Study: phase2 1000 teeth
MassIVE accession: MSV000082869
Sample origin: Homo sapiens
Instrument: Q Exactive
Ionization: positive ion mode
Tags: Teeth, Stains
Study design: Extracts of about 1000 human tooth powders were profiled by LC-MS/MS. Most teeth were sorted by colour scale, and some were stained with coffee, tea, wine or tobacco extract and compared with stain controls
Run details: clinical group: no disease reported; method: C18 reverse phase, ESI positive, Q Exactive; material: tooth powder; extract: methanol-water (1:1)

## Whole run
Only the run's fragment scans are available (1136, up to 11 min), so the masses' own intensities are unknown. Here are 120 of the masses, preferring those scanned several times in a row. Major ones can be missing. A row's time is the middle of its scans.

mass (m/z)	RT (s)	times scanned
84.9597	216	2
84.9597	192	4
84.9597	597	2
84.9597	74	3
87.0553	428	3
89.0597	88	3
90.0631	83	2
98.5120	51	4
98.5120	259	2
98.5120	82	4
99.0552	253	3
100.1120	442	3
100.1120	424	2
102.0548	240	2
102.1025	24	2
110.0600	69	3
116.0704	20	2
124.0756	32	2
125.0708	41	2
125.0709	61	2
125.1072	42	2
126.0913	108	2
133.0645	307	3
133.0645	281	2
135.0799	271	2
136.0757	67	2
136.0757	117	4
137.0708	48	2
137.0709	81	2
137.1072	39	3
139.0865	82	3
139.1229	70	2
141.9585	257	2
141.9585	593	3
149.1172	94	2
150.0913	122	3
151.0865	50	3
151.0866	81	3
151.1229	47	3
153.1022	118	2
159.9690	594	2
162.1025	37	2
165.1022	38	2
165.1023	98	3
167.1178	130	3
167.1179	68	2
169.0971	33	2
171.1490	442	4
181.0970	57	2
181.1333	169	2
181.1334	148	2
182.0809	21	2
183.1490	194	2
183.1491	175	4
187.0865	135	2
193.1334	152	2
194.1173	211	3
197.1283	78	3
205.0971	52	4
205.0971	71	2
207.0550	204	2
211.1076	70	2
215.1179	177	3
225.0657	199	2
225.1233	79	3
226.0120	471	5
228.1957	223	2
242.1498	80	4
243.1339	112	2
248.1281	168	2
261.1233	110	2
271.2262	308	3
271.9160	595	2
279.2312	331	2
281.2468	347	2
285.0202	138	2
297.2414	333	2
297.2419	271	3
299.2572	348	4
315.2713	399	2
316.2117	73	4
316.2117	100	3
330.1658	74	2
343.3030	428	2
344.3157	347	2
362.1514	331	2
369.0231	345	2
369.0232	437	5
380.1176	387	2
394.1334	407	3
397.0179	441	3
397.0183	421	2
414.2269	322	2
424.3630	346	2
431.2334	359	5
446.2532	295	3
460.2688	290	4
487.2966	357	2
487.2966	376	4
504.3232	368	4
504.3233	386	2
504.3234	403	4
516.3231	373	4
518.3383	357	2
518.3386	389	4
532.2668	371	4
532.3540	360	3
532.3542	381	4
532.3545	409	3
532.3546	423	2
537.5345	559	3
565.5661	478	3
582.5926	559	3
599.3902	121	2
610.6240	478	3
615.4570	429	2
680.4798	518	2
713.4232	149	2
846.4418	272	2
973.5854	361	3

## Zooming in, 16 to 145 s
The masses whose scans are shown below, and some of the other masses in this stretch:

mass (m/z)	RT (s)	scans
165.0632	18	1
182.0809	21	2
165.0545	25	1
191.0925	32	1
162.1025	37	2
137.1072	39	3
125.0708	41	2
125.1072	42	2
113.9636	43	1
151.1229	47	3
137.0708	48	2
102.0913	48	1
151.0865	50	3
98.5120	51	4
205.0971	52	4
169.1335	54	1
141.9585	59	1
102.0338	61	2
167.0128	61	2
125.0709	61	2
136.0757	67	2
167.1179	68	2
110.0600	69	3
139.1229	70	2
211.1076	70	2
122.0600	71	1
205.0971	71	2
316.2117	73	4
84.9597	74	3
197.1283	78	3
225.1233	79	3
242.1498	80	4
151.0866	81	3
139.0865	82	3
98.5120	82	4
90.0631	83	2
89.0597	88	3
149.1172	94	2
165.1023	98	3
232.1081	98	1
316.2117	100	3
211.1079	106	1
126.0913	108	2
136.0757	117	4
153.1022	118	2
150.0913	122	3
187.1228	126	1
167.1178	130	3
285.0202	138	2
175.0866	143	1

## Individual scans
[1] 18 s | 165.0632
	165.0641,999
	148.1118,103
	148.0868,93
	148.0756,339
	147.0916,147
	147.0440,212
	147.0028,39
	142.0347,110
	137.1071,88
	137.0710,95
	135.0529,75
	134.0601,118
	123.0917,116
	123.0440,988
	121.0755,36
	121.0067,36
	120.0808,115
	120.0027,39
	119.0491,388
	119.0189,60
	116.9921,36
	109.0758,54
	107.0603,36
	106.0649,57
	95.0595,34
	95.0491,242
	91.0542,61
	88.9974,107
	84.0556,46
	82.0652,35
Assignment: Composition C6H10N2NaO2+; not identified further. Another ion of the same compound would help confirm this.

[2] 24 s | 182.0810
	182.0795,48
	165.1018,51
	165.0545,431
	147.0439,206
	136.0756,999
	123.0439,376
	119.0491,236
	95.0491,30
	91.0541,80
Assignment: Putatively Tyrosine (C9H11NO3, [M+H]+): NC(Cc1ccc(O)cc1)C(=O)O. Belongs to Organic acids and derivatives / Carboxylic acids and derivatives.
Annotated peaks: 91.0541 C7H7+ (C2H5NO3 lost); 95.0491 C6H7O+ (C3H5NO2 lost); 119.0491 C8H7O+ (CH5NO2 lost); 123.0439 C7H7O2+ (C2H5NO lost); 136.0756 C8H10NO+ (CH2O2 lost); 147.0439 C9H7O2+ (H2O + NH3 lost); 165.0545 C9H9O3+ (NH3 lost); 182.0795 C9H12NO3+ (precursor)

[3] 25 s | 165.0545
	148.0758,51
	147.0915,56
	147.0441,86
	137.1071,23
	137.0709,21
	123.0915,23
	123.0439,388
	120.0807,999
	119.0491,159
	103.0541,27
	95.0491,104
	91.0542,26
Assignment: Comes out with scan 2, and together they fit one molecule, C9H11NO3, as [M+H]+ there and [M+H-NH3]+ here. Without that clue: Mass differences fit C2H2O to 123.0439, CH2O2 to 119.0491. Small ions: 123.0439 C7H7O2+, 95.0491 C6H7O+. Formula: undetermined. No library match.

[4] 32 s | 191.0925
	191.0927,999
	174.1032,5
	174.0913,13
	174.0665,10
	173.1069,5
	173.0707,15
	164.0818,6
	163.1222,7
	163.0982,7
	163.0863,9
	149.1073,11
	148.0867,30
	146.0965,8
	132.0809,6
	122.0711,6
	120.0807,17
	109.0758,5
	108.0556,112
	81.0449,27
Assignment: Likely formula C9H10N4O ([M+H]+, ion C9H11N4O+). Estimated probability 0.93.
Annotated peaks: 81.0449 C4H5N2+; 108.0556 C5H6N3+ (C4H5NO lost); 109.0758 C6H9N2+ (C3H2N2O lost); 120.0807 C8H10N+ (CHN3O lost); 122.0711 C6H8N3+ (C3H3NO lost); 148.0867 C8H10N3+ (HNCO lost); 163.0982 C8H11N4+ (CO lost); 164.0818 C8H10N3O+ (HCN lost); 174.0665 C9H8N3O+ (NH3 lost); 191.0927 C9H11N4O+ (precursor)

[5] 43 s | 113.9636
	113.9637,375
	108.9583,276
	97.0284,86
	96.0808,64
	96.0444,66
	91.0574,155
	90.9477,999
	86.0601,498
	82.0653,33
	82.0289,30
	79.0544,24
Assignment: Formula: undetermined. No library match.

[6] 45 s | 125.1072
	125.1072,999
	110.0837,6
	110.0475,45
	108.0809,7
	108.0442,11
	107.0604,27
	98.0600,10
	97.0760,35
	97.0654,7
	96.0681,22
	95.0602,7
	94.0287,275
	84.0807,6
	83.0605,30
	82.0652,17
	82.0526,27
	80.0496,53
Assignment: Composition C7H13N2+; not identified further.

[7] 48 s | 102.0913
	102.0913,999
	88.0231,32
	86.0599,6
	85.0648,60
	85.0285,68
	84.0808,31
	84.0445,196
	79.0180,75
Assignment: Composition C5H12NO+; not identified further.

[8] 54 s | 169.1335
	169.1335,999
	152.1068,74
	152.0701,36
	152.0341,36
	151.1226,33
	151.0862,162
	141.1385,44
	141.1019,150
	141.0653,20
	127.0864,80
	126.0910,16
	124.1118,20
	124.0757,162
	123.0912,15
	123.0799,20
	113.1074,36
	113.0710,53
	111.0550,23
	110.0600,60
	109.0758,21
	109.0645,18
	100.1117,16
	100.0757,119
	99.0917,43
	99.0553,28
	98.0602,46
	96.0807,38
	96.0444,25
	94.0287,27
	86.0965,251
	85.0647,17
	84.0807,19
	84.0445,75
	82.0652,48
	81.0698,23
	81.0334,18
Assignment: Likely formula C9H16N2O ([M+H]+, ion C9H17N2O+). Estimated probability 0.78.
Annotated peaks: 81.0334 C5H5O+ (C4H12N2 lost); 81.0698 C6H9+ (C3H8N2O lost); 82.0652 C5H8N+ (C4H9NO lost); 84.0445 C4H6NO+ (C5H11N lost); 84.0807 C5H10N+ (C4H7NO lost); 85.0647 C5H9O+ (C4H8N2 lost); 86.0965 C5H12N+ (C4H5NO lost); 96.0444 C5H6NO+ (C4H11N lost); 96.0807 C6H10N+ (C3H7NO lost); 98.0602 C5H8NO+ (C4H9N lost); 99.0553 C4H7N2O+ (C5H10 lost); 99.0917 C5H11N2+ (C4H6O lost); 100.0757 C5H10NO+ (C4H7N lost); 100.1117 C6H14N+ (C3H3NO lost); 109.0645 C7H9O+ (C2H8N2 lost); 109.0758 C6H9N2+ (C3H8O lost); 110.0600 C6H8NO+ (C3H9N lost); 111.0550 C5H7N2O+ (C4H10 lost); 113.0710 C5H9N2O+ (C4H8 lost); 113.1074 C6H13N2+ (C3H4O lost); 123.0799 C8H11O+ (CH6N2 lost); 123.0912 C7H11N2+ (C2H6O lost); 124.0757 C7H10NO+ (C2H7N lost); 124.1118 C8H14N+ (CH3NO lost); 126.0910 C7H12NO+ (C2H5N lost); 127.0864 C6H11N2O+ (C3H6 lost); 141.1019 C7H13N2O+ (C2H4 lost); 141.1385 C8H17N2+ (CO lost); 151.1226 C9H15N2+ (H2O lost); 152.1068 C9H14NO+ (NH3 lost); 169.1335 C9H17N2O+ (precursor)

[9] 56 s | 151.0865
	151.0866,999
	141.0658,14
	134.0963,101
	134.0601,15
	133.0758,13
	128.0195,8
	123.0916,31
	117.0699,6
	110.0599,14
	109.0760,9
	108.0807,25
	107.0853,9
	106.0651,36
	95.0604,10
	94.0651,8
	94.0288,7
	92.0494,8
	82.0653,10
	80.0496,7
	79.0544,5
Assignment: Likely formula C8H10N2O ([M+H]+, ion C8H11N2O+). Estimated probability 0.76.
Possible structures for C8H10N2O [M+H]+ (probability): 6% 7,8-Dihydro-3-methylpyrrolo[1,2-a]pyrimidin-2(6H)-one, Cc1cn2c(nc1=O)CCC2; 6% 3,4,4a,6-tetrahydro-2H-1,6-naphthyridin-5-one, O=C1NC=CC2=NCCCC12; 4% 2,3,3a,5-tetrahydro-1H-pyrrolo[3,2-c]azepin-4-one, O=C1NC=CC=C2NCCC12; 84% something else
Annotated peaks: 79.0544 C6H7+ (C2H4N2O lost); 80.0496 C5H6N+ (C3H5NO lost); 82.0653 C5H8N+ (C3H3NO lost); 92.0494 C6H6N+ (C2H5NO lost); 94.0288 C5H4NO+ (C3H7N lost); 94.0651 C6H8N+ (C2H3NO lost); 95.0604 C5H7N2+ (C3H4O lost); 106.0651 C7H8N+ (CH3NO lost); 108.0807 C7H10N+ (HNCO lost); 109.0760 C6H9N2+ (C2H2O lost); 110.0599 C6H8NO+ (C2H3N lost); 123.0916 C7H11N2+ (CO lost); 133.0758 C8H9N2+ (H2O lost); 134.0601 C8H8NO+ (NH3 lost); 151.0866 C8H11N2O+ (precursor)

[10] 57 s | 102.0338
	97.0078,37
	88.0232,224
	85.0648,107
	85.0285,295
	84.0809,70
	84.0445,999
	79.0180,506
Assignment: Formula: undetermined. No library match.

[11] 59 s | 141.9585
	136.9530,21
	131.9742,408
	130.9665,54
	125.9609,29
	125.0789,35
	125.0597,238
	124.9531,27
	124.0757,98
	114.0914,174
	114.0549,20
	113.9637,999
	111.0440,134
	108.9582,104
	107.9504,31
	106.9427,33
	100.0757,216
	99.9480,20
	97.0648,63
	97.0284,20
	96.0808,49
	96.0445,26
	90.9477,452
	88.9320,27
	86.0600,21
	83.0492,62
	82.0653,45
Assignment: Reads as iron adduct ion (FeC3H4NO2+). Estimated probability 0.97.

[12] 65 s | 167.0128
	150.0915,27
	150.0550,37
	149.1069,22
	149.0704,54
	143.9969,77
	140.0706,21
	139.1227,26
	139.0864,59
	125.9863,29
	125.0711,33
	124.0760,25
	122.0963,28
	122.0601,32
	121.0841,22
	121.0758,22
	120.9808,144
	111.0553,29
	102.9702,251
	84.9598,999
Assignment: Reads as inorganic or metal-containing ion. Estimated probability 0.80.

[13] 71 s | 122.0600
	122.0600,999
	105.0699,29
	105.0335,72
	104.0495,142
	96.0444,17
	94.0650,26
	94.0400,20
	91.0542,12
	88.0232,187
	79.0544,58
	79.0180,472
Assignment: Composition C7H8NO+; not identified further. Estimated probability 1.00.
Annotated peaks: 79.0180 C5H3O+ (C2H5N lost); 79.0544 C6H7+ (HNCO lost); 94.0650 C6H8N+ (CO lost); 104.0495 C7H6N+ (H2O lost); 105.0335 C7H5O+ (NH3 lost); 122.0600 C7H8NO+ (precursor)

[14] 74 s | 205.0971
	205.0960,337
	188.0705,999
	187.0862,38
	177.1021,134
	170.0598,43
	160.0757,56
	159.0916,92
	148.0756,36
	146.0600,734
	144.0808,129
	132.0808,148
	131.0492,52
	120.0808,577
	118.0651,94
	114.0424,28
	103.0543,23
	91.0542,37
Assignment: Composition C11H13N2O2+; not identified further. Estimated probability 1.00.
Possible structures for C11H12N2O2 [M+H]+ (probability): 25% O=C1CNC(=O)C(Cc2ccccc2)N1; 75% something else
Annotated peaks: 118.0651 C8H8N+ (C3H5NO2 lost); 120.0808 C8H10N+ (C3H3NO2 lost); 131.0492 C9H7O+ (C2H6N2O lost); 132.0808 C9H10N+ (C2H3NO2 lost); 144.0808 C10H10N+ (CH3NO2 lost); 146.0600 C9H8NO+ (C2H5NO lost); 159.0916 C10H11N2+ (CH2O2 lost); 160.0757 C10H10NO+ (CH3NO lost); 170.0598 C11H8NO+ (H2O + NH3 lost); 177.1021 C10H13N2O+ (CO lost); 188.0705 C11H10NO2+ (NH3 lost); 205.0960 C11H13N2O2+ (precursor)

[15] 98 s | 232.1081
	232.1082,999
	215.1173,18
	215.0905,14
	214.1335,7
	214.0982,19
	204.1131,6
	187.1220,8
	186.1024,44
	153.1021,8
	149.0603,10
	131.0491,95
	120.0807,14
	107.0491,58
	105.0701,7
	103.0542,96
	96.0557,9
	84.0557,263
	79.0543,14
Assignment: Likely formula C12H13N3O2 ([M+H]+, ion C12H14N3O2+). Estimated probability 0.98.
Annotated peaks: 79.0543 C6H7+; 84.0557 C3H6N3+; 103.0542 C8H7+; 107.0491 C7H7O+; 120.0807 C8H10N+; 131.0491 C9H7O+; 186.1024 C11H12N3+ (CH2O2 lost); 214.0982 C12H12N3O+ (H2O lost); 232.1082 C12H14N3O2+ (precursor)

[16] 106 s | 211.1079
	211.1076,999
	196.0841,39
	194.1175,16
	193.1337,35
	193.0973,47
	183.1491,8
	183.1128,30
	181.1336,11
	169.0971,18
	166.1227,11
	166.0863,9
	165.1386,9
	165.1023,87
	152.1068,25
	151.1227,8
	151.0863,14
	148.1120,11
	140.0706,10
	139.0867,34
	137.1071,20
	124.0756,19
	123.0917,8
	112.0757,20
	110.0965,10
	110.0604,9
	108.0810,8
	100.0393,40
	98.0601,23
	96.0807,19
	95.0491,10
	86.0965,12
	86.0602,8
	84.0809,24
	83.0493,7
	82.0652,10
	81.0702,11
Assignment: Tentative composition C10H15N2O3+. Estimated probability 0.76.
Annotated peaks: 81.0702 C6H9+; 82.0652 C5H8N+; 83.0493 C5H7O+; 84.0809 C5H10N+; 86.0602 C4H8NO+; 86.0965 C5H12N+; 95.0491 C6H7O+; 96.0807 C6H10N+; 98.0601 C5H8NO+; 100.0393 C4H6NO2+; 108.0810 C7H10N+; 110.0604 C6H8NO+; 110.0965 C7H12N+; 112.0757 C6H10NO+ (C4H5NO2 lost); 123.0917 C7H11N2+ (C3H4O3 lost); 124.0756 C7H10NO+ (C3H5NO2 lost); 137.1071 C8H13N2+ (C2H2O3 lost); 139.0867 C7H11N2O+ (C3H4O2 lost); 140.0706 C7H10NO2+ (C3H5NO lost); 151.0863 C8H11N2O+ (C2H4O2 lost); 152.1068 C9H14NO+ (CHNO2 lost); 165.1023 C9H13N2O+ (CH2O2 lost); 166.0863 C9H12NO2+ (CH3NO lost); 169.0971 C8H13N2O2+ (C2H2O lost); 183.1128 C9H15N2O2+ (CO lost); 193.0973 C10H13N2O2+ (H2O lost); 196.0841 C9H12N2O3+•; 211.1076 C10H15N2O3+ (precursor)

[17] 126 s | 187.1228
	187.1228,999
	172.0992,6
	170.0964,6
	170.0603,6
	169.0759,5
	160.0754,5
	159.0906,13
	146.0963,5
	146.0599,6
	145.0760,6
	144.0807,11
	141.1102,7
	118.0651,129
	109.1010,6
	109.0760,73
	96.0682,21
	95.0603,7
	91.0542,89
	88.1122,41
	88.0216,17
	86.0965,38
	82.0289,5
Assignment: Composition C12H15N2+; not identified further. Estimated probability 0.99.
Annotated peaks: 91.0542 C7H7+ (C5H8N2 lost); 95.0603 C5H7N2+ (C7H8 lost); 109.0760 C6H9N2+ (C6H6 lost); 109.1010 C8H13+ (C4H2N2 lost); 118.0651 C8H8N+ (C4H7N lost); 144.0807 C10H10N+ (C2H5N lost); 145.0760 C9H9N2+ (C3H6 lost); 146.0963 C10H12N+ (C2H3N lost); 170.0964 C12H12N+ (NH3 lost); 187.1228 C12H15N2+ (precursor)

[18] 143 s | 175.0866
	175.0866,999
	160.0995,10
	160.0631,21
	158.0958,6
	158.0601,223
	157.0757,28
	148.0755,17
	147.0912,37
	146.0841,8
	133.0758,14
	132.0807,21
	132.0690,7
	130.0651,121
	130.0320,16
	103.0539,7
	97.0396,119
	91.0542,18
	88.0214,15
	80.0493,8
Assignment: Likely formula C10H10N2O ([M+H]+, ion C10H11N2O+). Estimated probability 0.77.
Annotated peaks: 91.0542 C7H7+ (C3H4N2O lost); 97.0396 C4H5N2O+ (C6H6 lost); 130.0651 C9H8N+ (CH3NO lost); 132.0807 C9H10N+ (HNCO lost); 133.0758 C8H9N2+ (C2H2O lost); 147.0912 C9H11N2+ (CO lost); 148.0755 C9H10NO+ (HCN lost); 157.0757 C10H9N2+ (H2O lost); 158.0601 C10H8NO+ (NH3 lost); 175.0866 C10H11N2O+ (precursor)

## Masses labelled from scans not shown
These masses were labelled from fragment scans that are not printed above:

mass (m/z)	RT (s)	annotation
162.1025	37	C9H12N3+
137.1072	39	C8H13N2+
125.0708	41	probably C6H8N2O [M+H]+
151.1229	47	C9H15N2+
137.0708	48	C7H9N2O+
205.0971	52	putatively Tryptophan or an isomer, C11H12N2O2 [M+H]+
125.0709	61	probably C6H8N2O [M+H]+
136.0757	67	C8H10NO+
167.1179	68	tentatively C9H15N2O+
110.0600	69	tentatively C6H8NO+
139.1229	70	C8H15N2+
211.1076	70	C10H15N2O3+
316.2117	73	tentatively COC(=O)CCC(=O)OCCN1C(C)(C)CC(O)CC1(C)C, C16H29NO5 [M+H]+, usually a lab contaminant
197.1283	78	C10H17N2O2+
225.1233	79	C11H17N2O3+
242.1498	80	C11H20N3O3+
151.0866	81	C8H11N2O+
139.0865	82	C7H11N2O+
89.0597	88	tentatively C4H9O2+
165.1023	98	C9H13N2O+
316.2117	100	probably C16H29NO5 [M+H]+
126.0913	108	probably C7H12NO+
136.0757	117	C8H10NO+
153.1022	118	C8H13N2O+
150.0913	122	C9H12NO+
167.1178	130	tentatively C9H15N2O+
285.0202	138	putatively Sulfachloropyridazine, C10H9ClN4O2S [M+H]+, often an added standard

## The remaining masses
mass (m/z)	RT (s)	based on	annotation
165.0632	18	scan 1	probably C6H10N2NaO2+
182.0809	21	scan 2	putatively Tyrosine, C9H11NO3 [M+H]+
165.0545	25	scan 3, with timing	probably [M+H-NH3]+ of the molecule that gives 182.0809 (putatively Tyrosine)
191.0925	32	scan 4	probably C9H10N4O [M+H]+
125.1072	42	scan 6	probably C7H13N2+
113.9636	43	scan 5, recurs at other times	unassigned (perhaps background, or a peak's tail)
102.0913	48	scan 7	probably C5H12NO+
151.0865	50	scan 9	probably C8H10N2O [M+H]+
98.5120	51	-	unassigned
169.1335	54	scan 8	probably C9H16N2O [M+H]+
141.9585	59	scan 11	probably an iron adduct ion
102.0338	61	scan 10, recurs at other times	unassigned (perhaps background, or a peak's tail)
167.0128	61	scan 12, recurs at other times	probably an inorganic or metal-containing ion (perhaps background, or a peak's tail)
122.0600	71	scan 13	C7H8NO+
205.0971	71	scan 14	C11H13N2O2+
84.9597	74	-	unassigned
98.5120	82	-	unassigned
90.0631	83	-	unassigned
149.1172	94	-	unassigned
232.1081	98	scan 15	probably C12H13N3O2 [M+H]+
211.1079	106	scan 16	tentatively C10H15N2O3+
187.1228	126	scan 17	C12H15N2+
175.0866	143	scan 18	probably C10H10N2O [M+H]+

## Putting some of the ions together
- At 21 s, 2 masses probably come from one molecule, putatively Tyrosine (C9H11NO3): 182.0809 [M+H]+ and 165.0545 [M+H-NH3]+.